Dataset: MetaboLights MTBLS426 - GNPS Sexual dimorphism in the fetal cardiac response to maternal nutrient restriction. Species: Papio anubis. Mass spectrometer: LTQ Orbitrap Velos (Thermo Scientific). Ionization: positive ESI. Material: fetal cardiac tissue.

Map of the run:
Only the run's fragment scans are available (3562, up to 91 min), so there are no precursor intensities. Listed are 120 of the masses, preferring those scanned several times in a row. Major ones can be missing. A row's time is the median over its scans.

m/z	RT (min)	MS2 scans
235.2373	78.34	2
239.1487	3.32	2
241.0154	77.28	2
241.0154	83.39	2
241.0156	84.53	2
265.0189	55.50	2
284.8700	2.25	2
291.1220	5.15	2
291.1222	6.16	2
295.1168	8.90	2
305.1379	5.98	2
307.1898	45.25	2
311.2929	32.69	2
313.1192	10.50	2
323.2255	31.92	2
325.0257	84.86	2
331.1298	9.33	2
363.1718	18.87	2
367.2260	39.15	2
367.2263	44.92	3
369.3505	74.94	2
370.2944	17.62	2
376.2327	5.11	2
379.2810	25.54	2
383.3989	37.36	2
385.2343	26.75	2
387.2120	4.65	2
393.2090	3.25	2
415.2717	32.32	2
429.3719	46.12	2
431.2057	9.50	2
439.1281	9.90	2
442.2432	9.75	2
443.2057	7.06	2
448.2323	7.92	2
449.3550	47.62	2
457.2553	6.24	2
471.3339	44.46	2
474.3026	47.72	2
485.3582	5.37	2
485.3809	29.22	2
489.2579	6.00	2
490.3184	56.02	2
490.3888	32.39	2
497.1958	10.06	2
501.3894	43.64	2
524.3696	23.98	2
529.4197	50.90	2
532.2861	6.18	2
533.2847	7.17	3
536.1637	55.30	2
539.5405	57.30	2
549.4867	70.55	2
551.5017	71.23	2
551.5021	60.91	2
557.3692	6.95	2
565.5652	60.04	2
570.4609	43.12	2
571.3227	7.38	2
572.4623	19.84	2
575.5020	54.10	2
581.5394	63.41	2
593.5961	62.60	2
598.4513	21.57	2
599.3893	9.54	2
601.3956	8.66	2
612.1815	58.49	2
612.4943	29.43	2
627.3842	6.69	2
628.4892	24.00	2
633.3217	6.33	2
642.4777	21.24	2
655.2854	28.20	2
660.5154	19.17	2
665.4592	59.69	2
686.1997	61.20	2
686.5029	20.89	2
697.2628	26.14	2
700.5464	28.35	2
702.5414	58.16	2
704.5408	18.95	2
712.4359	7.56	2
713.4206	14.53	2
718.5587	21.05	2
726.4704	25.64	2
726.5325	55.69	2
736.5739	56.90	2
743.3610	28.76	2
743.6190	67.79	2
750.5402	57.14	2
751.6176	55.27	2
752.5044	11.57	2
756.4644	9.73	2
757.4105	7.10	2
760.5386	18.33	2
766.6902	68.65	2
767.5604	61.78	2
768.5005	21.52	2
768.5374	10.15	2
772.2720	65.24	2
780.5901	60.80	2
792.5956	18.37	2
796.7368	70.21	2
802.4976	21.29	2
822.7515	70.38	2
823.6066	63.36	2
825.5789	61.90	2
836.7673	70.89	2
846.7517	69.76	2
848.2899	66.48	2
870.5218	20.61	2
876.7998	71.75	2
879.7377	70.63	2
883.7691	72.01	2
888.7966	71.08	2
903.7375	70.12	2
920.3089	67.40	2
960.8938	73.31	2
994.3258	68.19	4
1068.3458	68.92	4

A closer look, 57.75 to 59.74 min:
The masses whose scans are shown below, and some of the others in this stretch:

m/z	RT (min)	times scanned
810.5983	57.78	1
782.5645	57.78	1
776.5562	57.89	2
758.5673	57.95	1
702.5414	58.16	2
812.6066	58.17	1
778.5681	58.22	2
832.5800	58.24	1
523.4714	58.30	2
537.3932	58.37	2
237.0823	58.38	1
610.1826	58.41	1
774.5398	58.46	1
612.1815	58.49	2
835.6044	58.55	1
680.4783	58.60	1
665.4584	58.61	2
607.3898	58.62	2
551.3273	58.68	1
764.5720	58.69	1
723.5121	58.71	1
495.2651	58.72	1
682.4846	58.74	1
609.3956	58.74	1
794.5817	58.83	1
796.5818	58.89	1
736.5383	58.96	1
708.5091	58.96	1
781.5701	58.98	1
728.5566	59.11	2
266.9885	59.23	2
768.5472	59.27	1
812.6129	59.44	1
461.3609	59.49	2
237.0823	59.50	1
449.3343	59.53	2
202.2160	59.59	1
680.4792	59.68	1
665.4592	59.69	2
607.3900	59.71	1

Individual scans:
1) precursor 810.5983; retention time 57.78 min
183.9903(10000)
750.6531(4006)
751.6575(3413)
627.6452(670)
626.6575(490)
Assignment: Best ion formula, uncertain: C46H85NO8P+. A better scan would help confirm this.

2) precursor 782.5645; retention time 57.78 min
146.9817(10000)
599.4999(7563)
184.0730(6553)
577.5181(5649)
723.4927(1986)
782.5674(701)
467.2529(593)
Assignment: Lipid PC 34:1 (C42H82NO8P, [M+Na]+); chains and positions are not fixed.
Peak assignments: 146.9817: C2H5NaO4P+; 467.2529: C23H41NaO6P+; 723.4927: C39H73NaO8P+ loss of C3H9N; 782.5674: precursor

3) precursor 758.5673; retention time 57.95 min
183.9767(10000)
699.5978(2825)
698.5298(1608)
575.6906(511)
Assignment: Composition C42H81NO8P+; not identified further. Class: Glycerophospholipids.

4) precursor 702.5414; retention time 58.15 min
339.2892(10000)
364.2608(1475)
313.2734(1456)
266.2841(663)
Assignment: C39H77NO7P+; most likely C39H76NO7P as [M+H]+. No structure assigned.
Peak assignments: 266.2841: C18H36N+; 313.2734: C19H37O3+; 339.2892: C21H39O3+; 364.2608: C18H39NO4P+

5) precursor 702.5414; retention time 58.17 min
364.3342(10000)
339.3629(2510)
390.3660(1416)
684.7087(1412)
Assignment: C39H77NO7P+; most likely C39H76NO7P as [M+H]+. No structure assigned. A better scan would help confirm this.
Peak assignments: 339.3629: C23H47O+

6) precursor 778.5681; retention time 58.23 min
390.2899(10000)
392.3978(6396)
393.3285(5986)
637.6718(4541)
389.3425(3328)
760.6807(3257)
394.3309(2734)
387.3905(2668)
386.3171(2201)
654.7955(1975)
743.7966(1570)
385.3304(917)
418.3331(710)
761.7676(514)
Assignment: Composition C45H81NO7P+; not identified further. Class: Glycerophospholipids. A better scan would help confirm this.
Peak assignments: 385.3304: C23H45O4+; 389.3425: C26H45O2+; 418.3331: C26H44NO3+

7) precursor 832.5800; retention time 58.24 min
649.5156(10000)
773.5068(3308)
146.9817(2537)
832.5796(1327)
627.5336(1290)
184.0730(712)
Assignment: A weak lead: PC 38:4, C46H84NO8P, [M+Na]+.
Peak assignments: 146.9817: C2H5NaO4P+; 773.5068: C43H75NaO8P+ loss of C3H9N; 832.5796: precursor

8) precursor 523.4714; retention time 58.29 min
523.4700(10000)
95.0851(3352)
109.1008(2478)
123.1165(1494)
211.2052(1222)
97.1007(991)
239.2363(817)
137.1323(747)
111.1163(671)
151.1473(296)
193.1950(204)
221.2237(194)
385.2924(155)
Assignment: Best ion formula, uncertain: C33H63O4+.
Peak assignments: 95.0851: C7H11+; 97.1007: C7H13+; 109.1008: C8H13+; 111.1163: C8H15+; 123.1165: C9H15+; 137.1323: C10H17+; 151.1473: C11H19+; 193.1950: C14H25+; 211.2052: C14H27O+; 239.2363: C16H31O+; 523.4700: precursor

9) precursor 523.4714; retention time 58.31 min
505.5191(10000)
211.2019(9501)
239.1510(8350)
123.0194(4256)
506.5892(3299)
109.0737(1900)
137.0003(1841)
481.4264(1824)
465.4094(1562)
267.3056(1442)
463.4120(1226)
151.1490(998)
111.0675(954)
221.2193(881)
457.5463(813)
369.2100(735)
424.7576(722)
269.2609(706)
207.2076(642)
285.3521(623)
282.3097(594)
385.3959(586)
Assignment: Composition C33H63O4+; not identified further. A better scan would help confirm this. Some main peaks are unassigned, so the spectrum may be mixed.

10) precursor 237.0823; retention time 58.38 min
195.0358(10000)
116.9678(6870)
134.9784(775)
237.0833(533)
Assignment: Likely inorganic or metal-containing ion.

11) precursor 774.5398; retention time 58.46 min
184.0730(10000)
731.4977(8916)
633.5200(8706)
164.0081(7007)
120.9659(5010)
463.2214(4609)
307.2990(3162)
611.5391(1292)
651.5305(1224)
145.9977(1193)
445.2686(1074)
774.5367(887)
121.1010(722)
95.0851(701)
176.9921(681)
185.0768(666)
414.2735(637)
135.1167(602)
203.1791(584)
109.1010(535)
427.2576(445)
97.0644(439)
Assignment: Neutral losses: C2H8NO4P to 633.5200. By mass alone: 135.1167 C10H15+, 121.1010 C9H13+, 109.1010 C8H13+, 95.0851 C7H11+.

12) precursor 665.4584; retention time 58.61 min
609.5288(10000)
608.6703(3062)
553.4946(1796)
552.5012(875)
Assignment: Best ion formula, uncertain: C42H64O4P+. What was isolated is the M+2 isotope of that ion.

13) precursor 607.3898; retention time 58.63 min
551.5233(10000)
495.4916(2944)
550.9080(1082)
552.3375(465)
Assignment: Best ion formula, uncertain: C38H56O4P+. A better scan would help confirm this. Some main peaks are unassigned, so the spectrum may be mixed.

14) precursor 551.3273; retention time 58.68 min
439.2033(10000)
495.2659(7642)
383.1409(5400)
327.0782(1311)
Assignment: Tentatively bis(2,4-ditert-butylphenyl) phenyl phosphate, CC(C)(C)c1ccc(OP(=O)(Oc2ccccc2)Oc2ccc(C(C)(C)C)cc2C(C)(C)C)c(C(C)(C)C)c1 or a related isomer (C34H47O4P, [M+H]+).
Peak assignments: 327.0782: C18H16O4P+; 383.1409: C22H24O4P+; 439.2033: C26H32O4P+; 495.2659: C30H40O4P+ loss of C4H8
Chance of each structure for C34H47O4P [M+H]+: bis(2,4-ditert-butylphenyl) phenyl phosphate, CC(C)(C)c1ccc(OP(=O)(Oc2ccccc2)Oc2ccc(C(C)(C)C)cc2C(C)(C)C)c(C(C)(C)C)c1: 34%; not listed: 66%

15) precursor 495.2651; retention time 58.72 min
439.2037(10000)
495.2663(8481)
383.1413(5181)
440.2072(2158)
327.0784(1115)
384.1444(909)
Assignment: Composition C30H40O4P+; not identified further. Class: Organic phosphoric acids and derivatives.
Peak assignments: 327.0784: C18H16O4P+; 383.1413: C22H24O4P+; 439.2037: C26H32O4P+ loss of C4H8; 495.2663: precursor

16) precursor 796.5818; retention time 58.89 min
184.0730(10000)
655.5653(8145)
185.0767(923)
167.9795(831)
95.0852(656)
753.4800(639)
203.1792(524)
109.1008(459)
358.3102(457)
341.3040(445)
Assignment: Composition C45H83NO8P+; not identified further. Class: Glycerophospholipids.
Peak assignments: 95.0852: C7H11+; 109.1008: C8H13+; 184.0730: C5H15NO4P+; 203.1792: C15H23+; 341.3040: C21H41O3+; 358.3102: C24H40NO+; 655.5653: C43H75O4+

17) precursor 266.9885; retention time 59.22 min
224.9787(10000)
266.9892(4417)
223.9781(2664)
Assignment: Likely inorganic or metal-containing ion.

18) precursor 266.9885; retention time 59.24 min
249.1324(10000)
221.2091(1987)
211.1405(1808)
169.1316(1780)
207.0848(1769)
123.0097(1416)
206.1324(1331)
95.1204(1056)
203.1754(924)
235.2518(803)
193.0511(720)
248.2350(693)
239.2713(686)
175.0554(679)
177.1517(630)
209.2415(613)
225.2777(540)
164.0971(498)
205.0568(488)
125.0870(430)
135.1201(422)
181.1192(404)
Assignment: Likely inorganic or metal-containing ion. A better scan would help confirm this.

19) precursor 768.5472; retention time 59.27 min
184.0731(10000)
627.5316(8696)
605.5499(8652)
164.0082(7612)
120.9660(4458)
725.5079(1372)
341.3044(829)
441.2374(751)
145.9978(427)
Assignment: Composition C41H80NNaO8P+; not identified further.
Peak assignments: 145.9978: C2H6NNaO3P+; 164.0082: C2H8NNaO4P+; 341.3044: C21H41O3+; 441.2374: C21H39NaO6P+; 627.5316: C39H72NaO4+; 725.5079: C39H75NaO8P+ loss of C2H5N

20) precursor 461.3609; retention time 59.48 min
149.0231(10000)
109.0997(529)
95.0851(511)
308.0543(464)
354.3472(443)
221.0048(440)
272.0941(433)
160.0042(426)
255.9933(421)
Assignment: Ranked ion formulas (unconfirmed): C29H49O4+, score 0.57. Under C29H49O4+: assigned ions: 149.0231 C8H5O3+, 95.0851 C7H11+.

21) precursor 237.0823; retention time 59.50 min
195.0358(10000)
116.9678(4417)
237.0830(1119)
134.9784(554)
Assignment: Likely inorganic or metal-containing ion.

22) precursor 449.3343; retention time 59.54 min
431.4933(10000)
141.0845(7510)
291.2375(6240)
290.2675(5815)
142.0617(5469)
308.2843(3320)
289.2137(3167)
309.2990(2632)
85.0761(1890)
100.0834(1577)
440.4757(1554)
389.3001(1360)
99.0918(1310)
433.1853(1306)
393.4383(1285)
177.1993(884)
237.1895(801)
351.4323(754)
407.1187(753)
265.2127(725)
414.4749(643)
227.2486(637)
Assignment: By mass alone: 99.0918 C5H11N2+, 85.0761 C4H9N2+.

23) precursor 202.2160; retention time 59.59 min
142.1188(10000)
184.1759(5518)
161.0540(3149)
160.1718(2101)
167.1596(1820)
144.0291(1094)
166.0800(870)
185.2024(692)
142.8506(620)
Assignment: Best ion formula, uncertain: C12H28NO+. Some main peaks are unassigned, so the spectrum may be mixed.

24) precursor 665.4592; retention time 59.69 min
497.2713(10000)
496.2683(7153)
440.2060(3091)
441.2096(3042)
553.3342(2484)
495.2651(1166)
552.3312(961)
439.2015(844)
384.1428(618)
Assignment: Best ion formula, uncertain: C42H64O4P+. What was isolated is the M+2 isotope of that ion.

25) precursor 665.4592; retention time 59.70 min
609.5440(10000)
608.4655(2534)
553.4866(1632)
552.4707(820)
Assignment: Best ion formula, uncertain: C42H64O4P+. What was isolated is the M+2 isotope of that ion.

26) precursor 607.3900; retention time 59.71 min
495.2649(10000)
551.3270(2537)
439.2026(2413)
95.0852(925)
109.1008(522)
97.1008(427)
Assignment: C38H56O4P+; most likely C38H55O4P as [M+H]+. No structure assigned.
Peak assignments: 95.0852: C7H11+; 97.1008: C7H13+; 109.1008: C8H13+; 439.2026: C26H32O4P+; 495.2649: C30H40O4P+; 551.3270: C34H48O4P+ loss of C4H8
Chance of each structure for C38H55O4P [M+H]+: CC(C)(C)c1ccc(OP(=O)(Oc2ccc(C(C)(C)C)cc2C(C)(C)C)Oc2ccc(C(C)(C)C)cc2C(C)(C)C)cc1 (in silico): 15%; (2-tert-butylphenyl) bis(2,4-ditert-butylphenyl) phosphate, CC(C)(C)c1ccc(OP(=O)(Oc2ccccc2C(C)(C)C)Oc2ccc(C(C)(C)C)cc2C(C)(C)C)c(C(C)(C)C)c1: 6%; not listed: 79%

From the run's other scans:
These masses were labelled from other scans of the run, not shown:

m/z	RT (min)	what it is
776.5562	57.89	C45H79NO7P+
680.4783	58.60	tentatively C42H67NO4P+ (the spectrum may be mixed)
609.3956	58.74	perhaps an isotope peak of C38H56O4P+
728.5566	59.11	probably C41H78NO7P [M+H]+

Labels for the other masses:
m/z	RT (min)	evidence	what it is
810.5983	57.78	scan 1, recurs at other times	tentatively C46H85NO8P+ (perhaps background, or a peak's tail)
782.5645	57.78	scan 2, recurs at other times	PC 34:1, C42H82NO8P [M+Na]+ (perhaps background, or a peak's tail)
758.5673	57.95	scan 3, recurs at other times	C42H81NO8P+ (perhaps background, or a peak's tail)
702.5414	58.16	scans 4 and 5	probably C39H76NO7P [M+H]+
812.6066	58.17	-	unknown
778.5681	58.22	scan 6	probably C45H81NO7P+
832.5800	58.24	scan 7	tentatively PC 38:4, C46H84NO8P [M+Na]+
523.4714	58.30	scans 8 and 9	tentatively C33H63O4+
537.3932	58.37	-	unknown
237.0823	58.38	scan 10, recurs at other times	probably an inorganic or metal-containing ion (perhaps background, or a peak's tail)
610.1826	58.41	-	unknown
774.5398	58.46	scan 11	unknown
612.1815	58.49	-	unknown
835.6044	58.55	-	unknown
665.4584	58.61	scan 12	perhaps an isotope peak of C42H64O4P+
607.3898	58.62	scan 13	tentatively C38H56O4P+ (the spectrum may be mixed)
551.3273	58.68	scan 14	tentatively bis(2,4-ditert-butylphenyl) phenyl phosphate or an isomer, C34H47O4P [M+H]+, usually a lab contaminant
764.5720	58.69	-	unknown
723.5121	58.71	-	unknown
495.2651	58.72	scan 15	C30H40O4P+
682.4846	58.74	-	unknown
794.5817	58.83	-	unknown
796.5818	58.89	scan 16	C45H83NO8P+
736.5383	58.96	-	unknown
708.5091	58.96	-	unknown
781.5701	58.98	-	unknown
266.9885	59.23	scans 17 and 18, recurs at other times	probably an inorganic or metal-containing ion (perhaps background, or a peak's tail)
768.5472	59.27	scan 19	C41H80NNaO8P+
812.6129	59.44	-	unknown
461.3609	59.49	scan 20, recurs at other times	unknown (perhaps background, or a peak's tail)
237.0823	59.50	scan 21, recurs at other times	probably an inorganic or metal-containing ion (perhaps background, or a peak's tail)
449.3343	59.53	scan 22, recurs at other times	unknown (perhaps background, or a peak's tail)
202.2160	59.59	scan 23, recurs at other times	tentatively C12H28NO+ (the spectrum may be mixed) (perhaps background, or a peak's tail)
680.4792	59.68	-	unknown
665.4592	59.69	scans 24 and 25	perhaps an isotope peak of C42H64O4P+
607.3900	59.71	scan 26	probably C38H55O4P [M+H]+